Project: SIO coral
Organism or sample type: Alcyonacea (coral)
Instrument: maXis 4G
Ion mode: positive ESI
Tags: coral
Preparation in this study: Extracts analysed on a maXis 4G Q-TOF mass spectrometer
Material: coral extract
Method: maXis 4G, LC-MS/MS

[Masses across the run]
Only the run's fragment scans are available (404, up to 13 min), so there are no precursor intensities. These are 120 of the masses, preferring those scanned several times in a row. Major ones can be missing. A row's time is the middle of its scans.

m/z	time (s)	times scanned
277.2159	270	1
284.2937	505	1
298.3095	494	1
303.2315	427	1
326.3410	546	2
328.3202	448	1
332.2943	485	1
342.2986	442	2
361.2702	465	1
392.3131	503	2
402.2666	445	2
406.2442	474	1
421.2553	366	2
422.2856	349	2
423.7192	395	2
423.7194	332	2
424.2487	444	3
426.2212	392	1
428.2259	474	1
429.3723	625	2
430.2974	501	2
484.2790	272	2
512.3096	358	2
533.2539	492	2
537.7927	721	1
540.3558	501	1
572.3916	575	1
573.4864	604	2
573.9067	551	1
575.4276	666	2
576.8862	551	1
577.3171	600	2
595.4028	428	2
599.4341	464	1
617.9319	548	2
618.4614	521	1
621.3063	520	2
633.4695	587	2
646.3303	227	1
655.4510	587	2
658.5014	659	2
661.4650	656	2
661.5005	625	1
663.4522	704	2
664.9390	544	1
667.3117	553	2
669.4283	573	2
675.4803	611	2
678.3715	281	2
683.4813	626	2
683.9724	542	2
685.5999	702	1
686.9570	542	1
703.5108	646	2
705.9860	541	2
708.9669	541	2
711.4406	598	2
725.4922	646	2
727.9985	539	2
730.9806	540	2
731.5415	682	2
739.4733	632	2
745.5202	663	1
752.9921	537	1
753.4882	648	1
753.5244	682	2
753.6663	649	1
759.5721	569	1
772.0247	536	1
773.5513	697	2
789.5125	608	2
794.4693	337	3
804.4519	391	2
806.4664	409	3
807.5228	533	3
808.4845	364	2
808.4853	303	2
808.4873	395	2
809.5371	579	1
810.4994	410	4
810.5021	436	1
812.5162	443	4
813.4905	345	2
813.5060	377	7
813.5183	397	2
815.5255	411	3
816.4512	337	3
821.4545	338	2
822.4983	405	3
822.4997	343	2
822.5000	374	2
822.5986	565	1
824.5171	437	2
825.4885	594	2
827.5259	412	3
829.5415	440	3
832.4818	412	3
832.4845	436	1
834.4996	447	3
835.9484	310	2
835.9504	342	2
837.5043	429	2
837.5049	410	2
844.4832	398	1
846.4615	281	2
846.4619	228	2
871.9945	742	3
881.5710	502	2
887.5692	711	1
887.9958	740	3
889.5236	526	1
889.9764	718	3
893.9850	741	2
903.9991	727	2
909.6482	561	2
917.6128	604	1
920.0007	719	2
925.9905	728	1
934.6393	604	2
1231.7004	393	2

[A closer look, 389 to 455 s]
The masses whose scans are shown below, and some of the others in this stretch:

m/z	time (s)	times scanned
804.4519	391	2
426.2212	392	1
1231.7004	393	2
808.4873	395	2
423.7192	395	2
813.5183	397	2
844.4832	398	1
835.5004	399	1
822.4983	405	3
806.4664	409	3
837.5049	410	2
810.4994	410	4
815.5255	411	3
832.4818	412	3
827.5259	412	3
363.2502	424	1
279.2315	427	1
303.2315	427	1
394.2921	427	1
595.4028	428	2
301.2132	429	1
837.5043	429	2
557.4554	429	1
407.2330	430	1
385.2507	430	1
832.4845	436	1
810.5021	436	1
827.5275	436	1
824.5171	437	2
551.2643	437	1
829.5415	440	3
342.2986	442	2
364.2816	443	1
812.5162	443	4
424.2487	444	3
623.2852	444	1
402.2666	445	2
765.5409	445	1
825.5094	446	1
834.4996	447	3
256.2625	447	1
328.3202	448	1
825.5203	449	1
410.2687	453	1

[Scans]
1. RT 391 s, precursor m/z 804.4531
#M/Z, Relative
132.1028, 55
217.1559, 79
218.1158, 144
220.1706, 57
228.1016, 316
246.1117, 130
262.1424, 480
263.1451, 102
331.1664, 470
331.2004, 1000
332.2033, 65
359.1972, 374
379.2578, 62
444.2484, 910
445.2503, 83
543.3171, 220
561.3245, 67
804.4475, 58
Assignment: Fragments: 444.2484 C24H34N3O5+, 331.2004 C19H27N2O3+, 262.1424 C15H20NO3+. Tentative composition C44H62N5O9+.

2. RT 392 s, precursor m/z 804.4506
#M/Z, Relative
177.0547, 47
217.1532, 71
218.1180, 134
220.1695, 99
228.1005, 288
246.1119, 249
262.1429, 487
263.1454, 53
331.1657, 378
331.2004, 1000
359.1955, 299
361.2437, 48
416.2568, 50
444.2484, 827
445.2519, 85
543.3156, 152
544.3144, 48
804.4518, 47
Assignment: Tentative composition C44H62N5O9+.

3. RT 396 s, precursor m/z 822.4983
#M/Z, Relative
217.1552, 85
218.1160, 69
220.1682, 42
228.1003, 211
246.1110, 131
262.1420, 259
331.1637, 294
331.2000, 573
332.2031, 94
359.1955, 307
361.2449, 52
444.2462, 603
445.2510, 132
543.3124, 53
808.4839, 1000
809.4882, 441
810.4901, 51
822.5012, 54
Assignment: [M+H]+ of C45H67N5O9; a weak lead is Viequeamide E, C#CCCCC1OC(=O)C(C(C)CC)NC(=O)C(C)N(C)C(=O)C2CCCN2C(=O)C(Cc2ccccc2)OC(=O)C(C(C)C)N(C)C(=O)C(C(C)C)NC(=O)C1(C)C or something close to it. Likely class: Peptidomimetics.
Possible structures for C45H67N5O9 [M+H]+ (probability): Viequeamide E, C#CCCCC1OC(=O)C(C(C)CC)NC(=O)C(C)N(C)C(=O)C2CCCN2C(=O)C(Cc2ccccc2)OC(=O)C(C(C)C)N(C)C(=O)C(C(C)C)NC(=O)C1(C)C (9%); C#CCCCC1OC(=O)C(C(C)C)NC(=O)C(C)N(C)C(=O)C2CCCN2C(=O)C(Cc2ccccc2)OC(=O)C(C(C)C)N(C)C(=O)C(C(C)CC)NC(=O)C1(C)C (4%); other (87%)

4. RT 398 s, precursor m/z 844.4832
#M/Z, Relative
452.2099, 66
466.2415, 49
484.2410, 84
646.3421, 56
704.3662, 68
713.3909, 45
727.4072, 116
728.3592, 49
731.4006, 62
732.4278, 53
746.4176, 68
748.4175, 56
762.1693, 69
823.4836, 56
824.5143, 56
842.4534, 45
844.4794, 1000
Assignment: [M+Na]+ of C45H67N5O9; a weak lead is Viequeamide E, C#CCCCC1OC(=O)C(C(C)CC)NC(=O)C(C)N(C)C(=O)C2CCCN2C(=O)C(Cc2ccccc2)OC(=O)C(C(C)C)N(C)C(=O)C(C(C)C)NC(=O)C1(C)C or something close to it. Another ion of the same compound would help confirm this.

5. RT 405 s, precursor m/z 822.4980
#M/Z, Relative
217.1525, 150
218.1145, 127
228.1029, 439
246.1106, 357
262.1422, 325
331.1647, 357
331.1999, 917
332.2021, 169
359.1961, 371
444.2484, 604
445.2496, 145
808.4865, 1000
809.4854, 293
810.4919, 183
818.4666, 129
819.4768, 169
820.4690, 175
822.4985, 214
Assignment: Fragments: 808.4865 C44H66N5O9+, 444.2484 C24H34N3O5+, 359.1961 C20H27N2O4+, 331.1999 C19H27N2O3+, 331.1647 C18H23N2O4+, 262.1422 C15H20NO3+. [M+H]+ of C45H67N5O9; a weak lead is Viequeamide E, C#CCCCC1OC(=O)C(C(C)CC)NC(=O)C(C)N(C)C(=O)C2CCCN2C(=O)C(Cc2ccccc2)OC(=O)C(C(C)C)N(C)C(=O)C(C(C)C)NC(=O)C1(C)C or something close to it.
Possible structures for C45H67N5O9 [M+H]+ (probability): Viequeamide E, C#CCCCC1OC(=O)C(C(C)CC)NC(=O)C(C)N(C)C(=O)C2CCCN2C(=O)C(Cc2ccccc2)OC(=O)C(C(C)C)N(C)C(=O)C(C(C)C)NC(=O)C1(C)C (9%); C#CCCCC1OC(=O)C(C(C)C)NC(=O)C(C)N(C)C(=O)C2CCCN2C(=O)C(Cc2ccccc2)OC(=O)C(C(C)C)N(C)C(=O)C(C(C)CC)NC(=O)C1(C)C (4%); other (87%)

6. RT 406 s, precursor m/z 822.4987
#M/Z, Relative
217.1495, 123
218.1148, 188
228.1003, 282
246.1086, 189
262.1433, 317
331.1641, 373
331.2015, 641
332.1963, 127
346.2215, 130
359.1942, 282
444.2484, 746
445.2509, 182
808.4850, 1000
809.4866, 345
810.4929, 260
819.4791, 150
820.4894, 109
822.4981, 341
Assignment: [M+H]+ of C45H67N5O9; a weak lead is Viequeamide E, C#CCCCC1OC(=O)C(C(C)CC)NC(=O)C(C)N(C)C(=O)C2CCCN2C(=O)C(Cc2ccccc2)OC(=O)C(C(C)C)N(C)C(=O)C(C(C)C)NC(=O)C1(C)C or something close to it. Likely class: Peptidomimetics.
Possible structures for C45H67N5O9 [M+H]+ (probability): Viequeamide E, C#CCCCC1OC(=O)C(C(C)CC)NC(=O)C(C)N(C)C(=O)C2CCCN2C(=O)C(Cc2ccccc2)OC(=O)C(C(C)C)N(C)C(=O)C(C(C)C)NC(=O)C1(C)C (9%); C#CCCCC1OC(=O)C(C(C)C)NC(=O)C(C)N(C)C(=O)C2CCCN2C(=O)C(Cc2ccccc2)OC(=O)C(C(C)C)N(C)C(=O)C(C(C)CC)NC(=O)C1(C)C (4%); other (87%)

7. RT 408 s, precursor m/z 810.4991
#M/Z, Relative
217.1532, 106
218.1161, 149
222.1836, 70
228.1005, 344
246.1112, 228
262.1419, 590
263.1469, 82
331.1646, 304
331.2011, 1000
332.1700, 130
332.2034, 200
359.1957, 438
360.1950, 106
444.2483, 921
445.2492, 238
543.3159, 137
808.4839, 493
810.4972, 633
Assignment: Assigned ions: 444.2483 C24H34N3O5+, 331.2011 C19H27N2O3+. [M+H]+ of C44H67N5O9; a weak lead is Viequeamide C, C=CCCCC1OC(=O)C(C(C)C)NC(=O)C(C)N(C)C(=O)C2CCCN2C(=O)C(Cc2ccccc2)OC(=O)C(C(C)C)N(C)C(=O)C(C(C)C)NC(=O)C1(C)C or something close to it.
Possible structures for C44H67N5O9 [M+H]+ (probability): Viequeamide C, C=CCCCC1OC(=O)C(C(C)C)NC(=O)C(C)N(C)C(=O)C2CCCN2C(=O)C(Cc2ccccc2)OC(=O)C(C(C)C)N(C)C(=O)C(C(C)C)NC(=O)C1(C)C (26%); other (74%)

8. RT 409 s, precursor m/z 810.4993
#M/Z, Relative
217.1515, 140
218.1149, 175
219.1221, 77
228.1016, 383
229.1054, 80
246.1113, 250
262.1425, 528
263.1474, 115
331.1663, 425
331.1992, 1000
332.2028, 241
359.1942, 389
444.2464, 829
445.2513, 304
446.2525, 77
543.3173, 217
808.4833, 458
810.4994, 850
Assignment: Assigned ions: 444.2464 C24H34N3O5+, 359.1942 C20H27N2O4+, 262.1425 C15H20NO3+, 246.1113 C14H16NO3+, 228.1016 C14H14NO2+, 219.1221 C10H19O5+. [M+H]+ of C44H67N5O9; a weak lead is Viequeamide C, C=CCCCC1OC(=O)C(C(C)C)NC(=O)C(C)N(C)C(=O)C2CCCN2C(=O)C(Cc2ccccc2)OC(=O)C(C(C)C)N(C)C(=O)C(C(C)C)NC(=O)C1(C)C or something close to it.
Possible structures for C44H67N5O9 [M+H]+ (probability): Viequeamide C, C=CCCCC1OC(=O)C(C(C)C)NC(=O)C(C)N(C)C(=O)C2CCCN2C(=O)C(Cc2ccccc2)OC(=O)C(C(C)C)N(C)C(=O)C(C(C)C)NC(=O)C1(C)C (26%); other (74%)

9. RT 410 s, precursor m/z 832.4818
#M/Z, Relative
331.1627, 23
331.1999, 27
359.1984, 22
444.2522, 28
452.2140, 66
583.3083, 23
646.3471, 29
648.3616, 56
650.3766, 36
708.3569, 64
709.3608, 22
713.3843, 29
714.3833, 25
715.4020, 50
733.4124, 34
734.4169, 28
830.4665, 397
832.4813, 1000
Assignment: Comes out with scan 7, and the two masses fit one molecule, C44H67N5O9, as [M+H]+ there and [M+Na]+ here. So this ion is probably C44H67N5NaO9+.

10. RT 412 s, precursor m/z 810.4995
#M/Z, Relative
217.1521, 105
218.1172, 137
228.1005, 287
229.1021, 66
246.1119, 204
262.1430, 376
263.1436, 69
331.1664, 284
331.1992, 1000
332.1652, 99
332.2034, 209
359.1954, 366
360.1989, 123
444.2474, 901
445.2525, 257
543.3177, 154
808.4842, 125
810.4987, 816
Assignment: [M+H]+ of C44H67N5O9; a weak lead is Viequeamide C, C=CCCCC1OC(=O)C(C(C)C)NC(=O)C(C)N(C)C(=O)C2CCCN2C(=O)C(Cc2ccccc2)OC(=O)C(C(C)C)N(C)C(=O)C(C(C)C)NC(=O)C1(C)C or something close to it.
Possible structures for C44H67N5O9 [M+H]+ (probability): Viequeamide C, C=CCCCC1OC(=O)C(C(C)C)NC(=O)C(C)N(C)C(=O)C2CCCN2C(=O)C(Cc2ccccc2)OC(=O)C(C(C)C)N(C)C(=O)C(C(C)C)NC(=O)C1(C)C (26%); other (74%)

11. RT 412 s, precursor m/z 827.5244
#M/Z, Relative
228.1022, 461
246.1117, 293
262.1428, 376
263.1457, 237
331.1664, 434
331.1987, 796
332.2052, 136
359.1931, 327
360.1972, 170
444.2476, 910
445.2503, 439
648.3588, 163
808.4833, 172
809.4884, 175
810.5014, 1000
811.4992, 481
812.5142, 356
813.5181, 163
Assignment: Appears at about the same time as scan 7, and together they fit one molecule, C44H67N5O9, as [M+H]+ there and [M+NH4]+ here. The ion is then C44H71N6O9+.
Possible structures for C44H67N5O9 [M+NH4]+ (probability): Viequeamide C, C=CCCCC1OC(=O)C(C(C)C)NC(=O)C(C)N(C)C(=O)C2CCCN2C(=O)C(Cc2ccccc2)OC(=O)C(C(C)C)N(C)C(=O)C(C(C)C)NC(=O)C1(C)C (15%); other (85%)

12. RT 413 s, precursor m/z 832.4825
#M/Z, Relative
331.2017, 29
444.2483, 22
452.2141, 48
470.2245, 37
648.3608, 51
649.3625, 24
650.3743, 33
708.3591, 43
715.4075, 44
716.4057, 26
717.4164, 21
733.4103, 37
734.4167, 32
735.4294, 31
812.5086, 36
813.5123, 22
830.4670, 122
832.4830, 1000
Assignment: Elutes with scan 7, and together they fit one molecule, C44H67N5O9, as [M+H]+ there and [M+Na]+ here. The ion is then C44H67N5NaO9+.
Possible structures for C44H67N5O9 [M+Na]+ (probability): Viequeamide C, C=CCCCC1OC(=O)C(C(C)C)NC(=O)C(C)N(C)C(=O)C2CCCN2C(=O)C(Cc2ccccc2)OC(=O)C(C(C)C)N(C)C(=O)C(C(C)C)NC(=O)C1(C)C (13%); CCCCCC1OC(=O)C(C(C)C)NC(=O)C(C)N(C)C(=O)C2CCCN2C(=O)C(Cc2ccccc2)OC(=O)C(C(C)C)N(C)C(=O)C(C(C)C)NC(=O)C12CC2 (in silico) (3%); other (84%)

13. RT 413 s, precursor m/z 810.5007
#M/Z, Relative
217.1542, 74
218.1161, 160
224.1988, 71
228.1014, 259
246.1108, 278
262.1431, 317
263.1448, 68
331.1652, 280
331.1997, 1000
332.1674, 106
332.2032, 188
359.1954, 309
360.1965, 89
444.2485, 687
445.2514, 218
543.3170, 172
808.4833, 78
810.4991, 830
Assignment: [M+H]+ of C44H67N5O9; a weak lead is Viequeamide C, C=CCCCC1OC(=O)C(C(C)C)NC(=O)C(C)N(C)C(=O)C2CCCN2C(=O)C(Cc2ccccc2)OC(=O)C(C(C)C)N(C)C(=O)C(C(C)C)NC(=O)C1(C)C or something close to it.
Possible structures for C44H67N5O9 [M+H]+ (probability): Viequeamide C, C=CCCCC1OC(=O)C(C(C)C)NC(=O)C(C)N(C)C(=O)C2CCCN2C(=O)C(Cc2ccccc2)OC(=O)C(C(C)C)N(C)C(=O)C(C(C)C)NC(=O)C1(C)C (26%); other (74%)

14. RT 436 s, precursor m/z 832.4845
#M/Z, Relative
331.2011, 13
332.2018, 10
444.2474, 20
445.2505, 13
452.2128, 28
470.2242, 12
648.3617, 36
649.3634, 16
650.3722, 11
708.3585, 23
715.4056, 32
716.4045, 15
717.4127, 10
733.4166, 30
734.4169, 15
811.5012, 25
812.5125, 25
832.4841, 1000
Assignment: C44H67N5NaO9+; most likely C44H67N5O9 as [M+Na]+. No structure assigned.
Possible structures for C44H67N5O9 [M+Na]+ (probability): Viequeamide C, C=CCCCC1OC(=O)C(C(C)C)NC(=O)C(C)N(C)C(=O)C2CCCN2C(=O)C(Cc2ccccc2)OC(=O)C(C(C)C)N(C)C(=O)C(C(C)C)NC(=O)C1(C)C (13%); CCCCCC1OC(=O)C(C(C)C)NC(=O)C(C)N(C)C(=O)C2CCCN2C(=O)C(Cc2ccccc2)OC(=O)C(C(C)C)N(C)C(=O)C(C(C)C)NC(=O)C12CC2 (in silico) (3%); other (84%)

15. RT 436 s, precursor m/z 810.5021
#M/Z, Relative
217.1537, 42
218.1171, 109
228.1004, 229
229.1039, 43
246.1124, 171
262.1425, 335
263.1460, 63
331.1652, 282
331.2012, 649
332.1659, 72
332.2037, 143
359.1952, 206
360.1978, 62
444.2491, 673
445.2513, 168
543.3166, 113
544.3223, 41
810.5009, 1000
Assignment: Appears at about the same time as scan 14, and together they fit one molecule, C44H67N5O9, as [M+Na]+ there and [M+H]+ here. [M+H]+ of C44H67N5O9; a weak lead is Viequeamide C, C=CCCCC1OC(=O)C(C(C)C)NC(=O)C(C)N(C)C(=O)C2CCCN2C(=O)C(Cc2ccccc2)OC(=O)C(C(C)C)N(C)C(=O)C(C(C)C)NC(=O)C1(C)C or something close to it. Likely class: Peptidomimetics.
Possible structures for C44H67N5O9 [M+H]+ (probability): Viequeamide C, C=CCCCC1OC(=O)C(C(C)C)NC(=O)C(C)N(C)C(=O)C2CCCN2C(=O)C(Cc2ccccc2)OC(=O)C(C(C)C)N(C)C(=O)C(C(C)C)NC(=O)C1(C)C (26%); other (74%)

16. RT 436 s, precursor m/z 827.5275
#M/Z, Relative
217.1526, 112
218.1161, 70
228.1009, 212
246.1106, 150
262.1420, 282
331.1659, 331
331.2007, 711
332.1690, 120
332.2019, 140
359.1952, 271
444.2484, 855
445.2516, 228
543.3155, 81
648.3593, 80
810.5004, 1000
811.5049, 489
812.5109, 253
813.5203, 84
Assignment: Appears at about the same time as scan 15, and together they fit one molecule, C44H67N5O9, as [M+H]+ there and [M+NH4]+ here. Assigned product ions: 810.5004 C44H68N5O9+, 444.2484 C24H34N3O5+, 331.2007 C19H27N2O3+. [M+NH4]+ of C44H67N5O9; a weak lead is Viequeamide C, C=CCCCC1OC(=O)C(C(C)C)NC(=O)C(C)N(C)C(=O)C2CCCN2C(=O)C(Cc2ccccc2)OC(=O)C(C(C)C)N(C)C(=O)C(C(C)C)NC(=O)C1(C)C or something close to it.
Possible structures for C44H67N5O9 [M+NH4]+ (probability): Viequeamide C, C=CCCCC1OC(=O)C(C(C)C)NC(=O)C(C)N(C)C(=O)C2CCCN2C(=O)C(Cc2ccccc2)OC(=O)C(C(C)C)N(C)C(=O)C(C(C)C)NC(=O)C1(C)C (15%); other (85%)

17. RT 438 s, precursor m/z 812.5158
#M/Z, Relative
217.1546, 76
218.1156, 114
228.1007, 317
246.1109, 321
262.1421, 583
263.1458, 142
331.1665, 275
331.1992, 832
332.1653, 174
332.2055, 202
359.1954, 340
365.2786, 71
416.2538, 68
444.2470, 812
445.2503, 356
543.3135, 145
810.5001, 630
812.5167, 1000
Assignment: [M+H]+ of C44H69N5O9; a weak lead is CCCCCC1OC(=O)C(C(C)C)NC(=O)C(C)N(C)C(=O)C2CCCN2C(=O)C(Cc2ccccc2)OC(=O)C(C(C)C)N(C)C(=O)C(C(C)C)NC(=O)C1(C)C or something close to it.
Possible structures for C44H69N5O9 [M+H]+ (probability): CCCCCC1OC(=O)C(C(C)C)NC(=O)C(C)N(C)C(=O)C2CCCN2C(=O)C(Cc2ccccc2)OC(=O)C(C(C)C)N(C)C(=O)C(C(C)C)NC(=O)C1(C)C (32%); other (68%)

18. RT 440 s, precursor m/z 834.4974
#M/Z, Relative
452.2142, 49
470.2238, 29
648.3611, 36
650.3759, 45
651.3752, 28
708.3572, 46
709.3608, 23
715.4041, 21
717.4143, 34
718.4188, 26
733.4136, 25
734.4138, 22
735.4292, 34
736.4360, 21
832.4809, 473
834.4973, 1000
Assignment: Appears at about the same time as scan 17, and the two masses fit one molecule, C44H69N5O9, as [M+H]+ there and [M+Na]+ here. The ion is then C44H69N5NaO9+.

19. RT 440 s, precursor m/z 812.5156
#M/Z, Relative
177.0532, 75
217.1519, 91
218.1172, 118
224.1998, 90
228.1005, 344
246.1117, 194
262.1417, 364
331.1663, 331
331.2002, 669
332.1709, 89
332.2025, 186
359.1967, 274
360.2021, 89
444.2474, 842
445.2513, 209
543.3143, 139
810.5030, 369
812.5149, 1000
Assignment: [M+H]+ of C44H69N5O9; a weak lead is CCCCCC1OC(=O)C(C(C)C)NC(=O)C(C)N(C)C(=O)C2CCCN2C(=O)C(Cc2ccccc2)OC(=O)C(C(C)C)N(C)C(=O)C(C(C)C)NC(=O)C1(C)C or something close to it. Likely class: Peptidomimetics.
Possible structures for C44H69N5O9 [M+H]+ (probability): CCCCCC1OC(=O)C(C(C)C)NC(=O)C(C)N(C)C(=O)C2CCCN2C(=O)C(Cc2ccccc2)OC(=O)C(C(C)C)N(C)C(=O)C(C(C)C)NC(=O)C1(C)C (32%); other (68%)

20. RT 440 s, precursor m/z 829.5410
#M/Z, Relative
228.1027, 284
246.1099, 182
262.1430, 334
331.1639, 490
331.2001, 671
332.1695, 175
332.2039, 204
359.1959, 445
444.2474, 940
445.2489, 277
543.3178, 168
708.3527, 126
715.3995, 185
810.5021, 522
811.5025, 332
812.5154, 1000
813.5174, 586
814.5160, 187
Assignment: Appears at about the same time as scan 17, and together they fit one molecule, C44H69N5O9, as [M+H]+ there and [M+NH4]+ here. So this ion is probably C44H73N6O9+.
Possible structures for C44H69N5O9 [M+NH4]+ (probability): CCCCCC1OC(=O)C(C(C)C)NC(=O)C(C)N(C)C(=O)C2CCCN2C(=O)C(Cc2ccccc2)OC(=O)C(C(C)C)N(C)C(=O)C(C(C)C)NC(=O)C1(C)C (15%); other (85%)

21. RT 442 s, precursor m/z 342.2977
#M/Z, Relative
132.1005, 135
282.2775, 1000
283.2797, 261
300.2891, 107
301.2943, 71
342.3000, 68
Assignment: Composition C20H40NO3+; not identified further. This scan alone may not settle the call.
Possible structures (probability): CCCCCCCCCCCCCCCC(=O)C(CO)NC(C)=O as [M+H]+ (in silico) (14%); [(2S,3S,4R)-2-amino-3,4-dihydroxyoctadecyl] acetate, CCCCCCCCCCCCCCC(O)C(O)C(N)COC(C)=O as [M+H-H2O]+ (3%); other (83%)

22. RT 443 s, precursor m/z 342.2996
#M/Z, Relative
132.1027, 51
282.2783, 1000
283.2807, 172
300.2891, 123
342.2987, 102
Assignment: Composition C20H40NO3+; not identified further.
Possible structures (probability): CCCCCCCCCCCCCCCC(=O)C(CO)NC(C)=O as [M+H]+ (in silico) (16%); [(2S,3S,4R)-2-amino-3,4-dihydroxyoctadecyl] acetate, CCCCCCCCCCCCCCC(O)C(O)C(N)COC(C)=O as [M+H-H2O]+ (4%); other (80%)

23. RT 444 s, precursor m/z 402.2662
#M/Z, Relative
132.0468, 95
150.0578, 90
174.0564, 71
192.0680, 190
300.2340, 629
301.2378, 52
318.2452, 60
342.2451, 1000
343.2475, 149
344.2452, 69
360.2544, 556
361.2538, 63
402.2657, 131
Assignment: Tentative composition C21H40NO4S+.

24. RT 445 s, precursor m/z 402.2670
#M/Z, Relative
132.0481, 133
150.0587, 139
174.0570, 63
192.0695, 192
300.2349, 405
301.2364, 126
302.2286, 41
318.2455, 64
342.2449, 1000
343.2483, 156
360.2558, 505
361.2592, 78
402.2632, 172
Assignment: Tentative composition C21H40NO4S+.

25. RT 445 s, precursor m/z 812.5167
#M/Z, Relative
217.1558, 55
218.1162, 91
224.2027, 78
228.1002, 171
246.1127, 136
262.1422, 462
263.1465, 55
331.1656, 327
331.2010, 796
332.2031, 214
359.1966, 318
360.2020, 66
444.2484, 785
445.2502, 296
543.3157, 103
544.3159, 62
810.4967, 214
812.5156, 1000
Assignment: [M+H]+ of C44H69N5O9; a weak lead is CCCCCC1OC(=O)C(C(C)C)NC(=O)C(C)N(C)C(=O)C2CCCN2C(=O)C(Cc2ccccc2)OC(=O)C(C(C)C)N(C)C(=O)C(C(C)C)NC(=O)C1(C)C or something close to it. Likely class: Peptidomimetics.
Possible structures for C44H69N5O9 [M+H]+ (probability): CCCCCC1OC(=O)C(C(C)C)NC(=O)C(C)N(C)C(=O)C2CCCN2C(=O)C(Cc2ccccc2)OC(=O)C(C(C)C)N(C)C(=O)C(C(C)C)NC(=O)C1(C)C (32%); other (68%)

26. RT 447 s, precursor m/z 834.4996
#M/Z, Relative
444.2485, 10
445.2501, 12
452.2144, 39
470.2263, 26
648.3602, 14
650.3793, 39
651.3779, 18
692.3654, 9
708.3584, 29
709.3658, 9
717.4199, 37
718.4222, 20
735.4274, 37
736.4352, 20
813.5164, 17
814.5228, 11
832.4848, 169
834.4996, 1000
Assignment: Comes out with scan 17, and together they fit one molecule, C44H69N5O9, as [M+H]+ there and [M+Na]+ here. So this ion is probably C44H69N5NaO9+.

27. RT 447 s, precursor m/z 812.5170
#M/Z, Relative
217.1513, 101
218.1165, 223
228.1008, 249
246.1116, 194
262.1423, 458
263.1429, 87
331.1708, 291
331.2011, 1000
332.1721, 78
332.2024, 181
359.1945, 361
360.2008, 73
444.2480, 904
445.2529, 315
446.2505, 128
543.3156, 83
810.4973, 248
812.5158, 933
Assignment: Assigned ions: 444.2480 C24H34N3O5+, 359.1945 C20H27N2O4+, 331.2011 C19H27N2O3+, 262.1423 C15H20NO3+. [M+H]+ of C44H69N5O9; a weak lead is CCCCCC1OC(=O)C(C(C)C)NC(=O)C(C)N(C)C(=O)C2CCCN2C(=O)C(Cc2ccccc2)OC(=O)C(C(C)C)N(C)C(=O)C(C(C)C)NC(=O)C1(C)C or something close to it. Likely class: Peptidomimetics.
Possible structures for C44H69N5O9 [M+H]+ (probability): CCCCCC1OC(=O)C(C(C)C)NC(=O)C(C)N(C)C(=O)C2CCCN2C(=O)C(Cc2ccccc2)OC(=O)C(C(C)C)N(C)C(=O)C(C(C)C)NC(=O)C1(C)C (32%); other (68%)

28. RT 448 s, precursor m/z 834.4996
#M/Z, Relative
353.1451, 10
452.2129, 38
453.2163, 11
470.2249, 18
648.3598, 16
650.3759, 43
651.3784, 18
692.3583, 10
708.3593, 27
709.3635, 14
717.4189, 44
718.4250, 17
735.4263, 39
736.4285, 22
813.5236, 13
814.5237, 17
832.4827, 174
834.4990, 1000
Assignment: Appears at about the same time as scan 17, and the two masses fit one molecule, C44H69N5O9, as [M+H]+ there and [M+Na]+ here. That would make the ion C44H69N5NaO9+.

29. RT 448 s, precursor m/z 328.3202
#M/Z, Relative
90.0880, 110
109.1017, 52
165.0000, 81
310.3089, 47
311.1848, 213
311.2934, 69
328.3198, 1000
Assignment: Composition C20H42NO2+; not identified further.

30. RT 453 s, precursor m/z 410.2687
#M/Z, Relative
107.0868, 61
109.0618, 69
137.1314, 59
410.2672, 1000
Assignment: Tentative composition C21H41NNaO3S+. Another ion of the same compound would help confirm this.

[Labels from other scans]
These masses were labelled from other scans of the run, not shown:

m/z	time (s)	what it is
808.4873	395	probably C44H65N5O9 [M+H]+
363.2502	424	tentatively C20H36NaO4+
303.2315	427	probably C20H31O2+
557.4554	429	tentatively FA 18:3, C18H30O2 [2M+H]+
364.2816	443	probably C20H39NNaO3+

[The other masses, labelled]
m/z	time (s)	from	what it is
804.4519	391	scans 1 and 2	tentatively C44H62N5O9+
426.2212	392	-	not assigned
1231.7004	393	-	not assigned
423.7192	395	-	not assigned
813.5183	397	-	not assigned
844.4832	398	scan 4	tentatively Viequeamide E or an isomer, C45H67N5O9 [M+Na]+
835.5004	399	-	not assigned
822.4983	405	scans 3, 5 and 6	tentatively Viequeamide E or an isomer, C45H67N5O9 [M+H]+
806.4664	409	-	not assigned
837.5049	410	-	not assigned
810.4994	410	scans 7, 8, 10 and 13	tentatively Viequeamide C or an isomer, C44H67N5O9 [M+H]+
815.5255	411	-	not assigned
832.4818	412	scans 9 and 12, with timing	probably [M+Na]+ of the molecule that gives 810.4994 (tentatively Viequeamide C or an isomer)
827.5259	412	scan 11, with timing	probably [M+NH4]+ of the molecule that gives 810.4994 (tentatively Viequeamide C or an isomer)
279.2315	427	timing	probably [M+H]+ of the molecule that gives 557.4554 (tentatively FA 18:3)
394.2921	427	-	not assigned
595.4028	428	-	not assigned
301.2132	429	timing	probably [M+Na]+ of the molecule that gives 557.4554 (tentatively FA 18:3)
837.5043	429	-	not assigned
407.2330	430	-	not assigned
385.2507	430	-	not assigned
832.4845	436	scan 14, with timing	probably [M+Na]+ of the molecule that gives 810.5021 (tentatively Viequeamide C or an isomer)
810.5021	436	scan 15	tentatively Viequeamide C or an isomer, C44H67N5O9 [M+H]+
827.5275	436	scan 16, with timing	probably [M+NH4]+ of the molecule that gives 810.5021 (tentatively Viequeamide C or an isomer)
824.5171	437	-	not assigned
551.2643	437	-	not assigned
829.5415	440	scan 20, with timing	probably [M+NH4]+ of the molecule that gives 812.5162 (C44H69N5O9)
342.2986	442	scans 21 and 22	probably C20H40NO3+
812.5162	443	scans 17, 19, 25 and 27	tentatively CCCCCC1OC(=O)C(C(C)C)NC(=O)C(C)N(C)C(=O)C2CCCN2C(=O)C(Cc2ccccc2)OC(=O)C(C(C)C)N(C)C(=O)C(C(C)C)NC(=O)C1(C)C or an isomer, C44H69N5O9 [M+H]+
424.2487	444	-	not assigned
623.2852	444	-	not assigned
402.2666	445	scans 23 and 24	tentatively C21H40NO4S+
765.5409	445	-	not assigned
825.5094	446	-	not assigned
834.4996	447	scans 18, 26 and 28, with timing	probably [M+Na]+ of the molecule that gives 812.5162 (C44H69N5O9)
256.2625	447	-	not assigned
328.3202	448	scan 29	probably C20H42NO2+
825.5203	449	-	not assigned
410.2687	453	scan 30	tentatively C21H41NNaO3S+

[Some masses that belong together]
- At 410 s, 3 masses probably come from one molecule, tentatively Viequeamide C or an isomer (C44H67N5O9): 810.4994 [M+H]+, 832.4818 [M+Na]+ and 827.5259 [M+NH4]+.
- At 429 s, 3 masses probably come from one molecule, tentatively FA 18:3 (C18H30O2): 557.4554 [2M+H]+, 279.2315 [M+H]+ and 301.2132 [M+Na]+.
- At 436 s, 3 masses probably come from one molecule, tentatively Viequeamide C or an isomer (C44H67N5O9): 810.5021 [M+H]+, 832.4845 [M+Na]+ and 827.5275 [M+NH4]+.
- At 443 s, 3 masses probably come from one molecule, tentatively CCCCCC1OC(=O)C(C(C)C)NC(=O)C(C)N(C)C(=O)C2CCCN2C(=O)C(Cc2ccccc2)OC(=O)C(C(C)C)N(C)C(=O)C(C(C)C)NC(=O)C1(C)C or an isomer (C44H69N5O9): 812.5162 [M+H]+, 834.4996 [M+Na]+ and 829.5415 [M+NH4]+.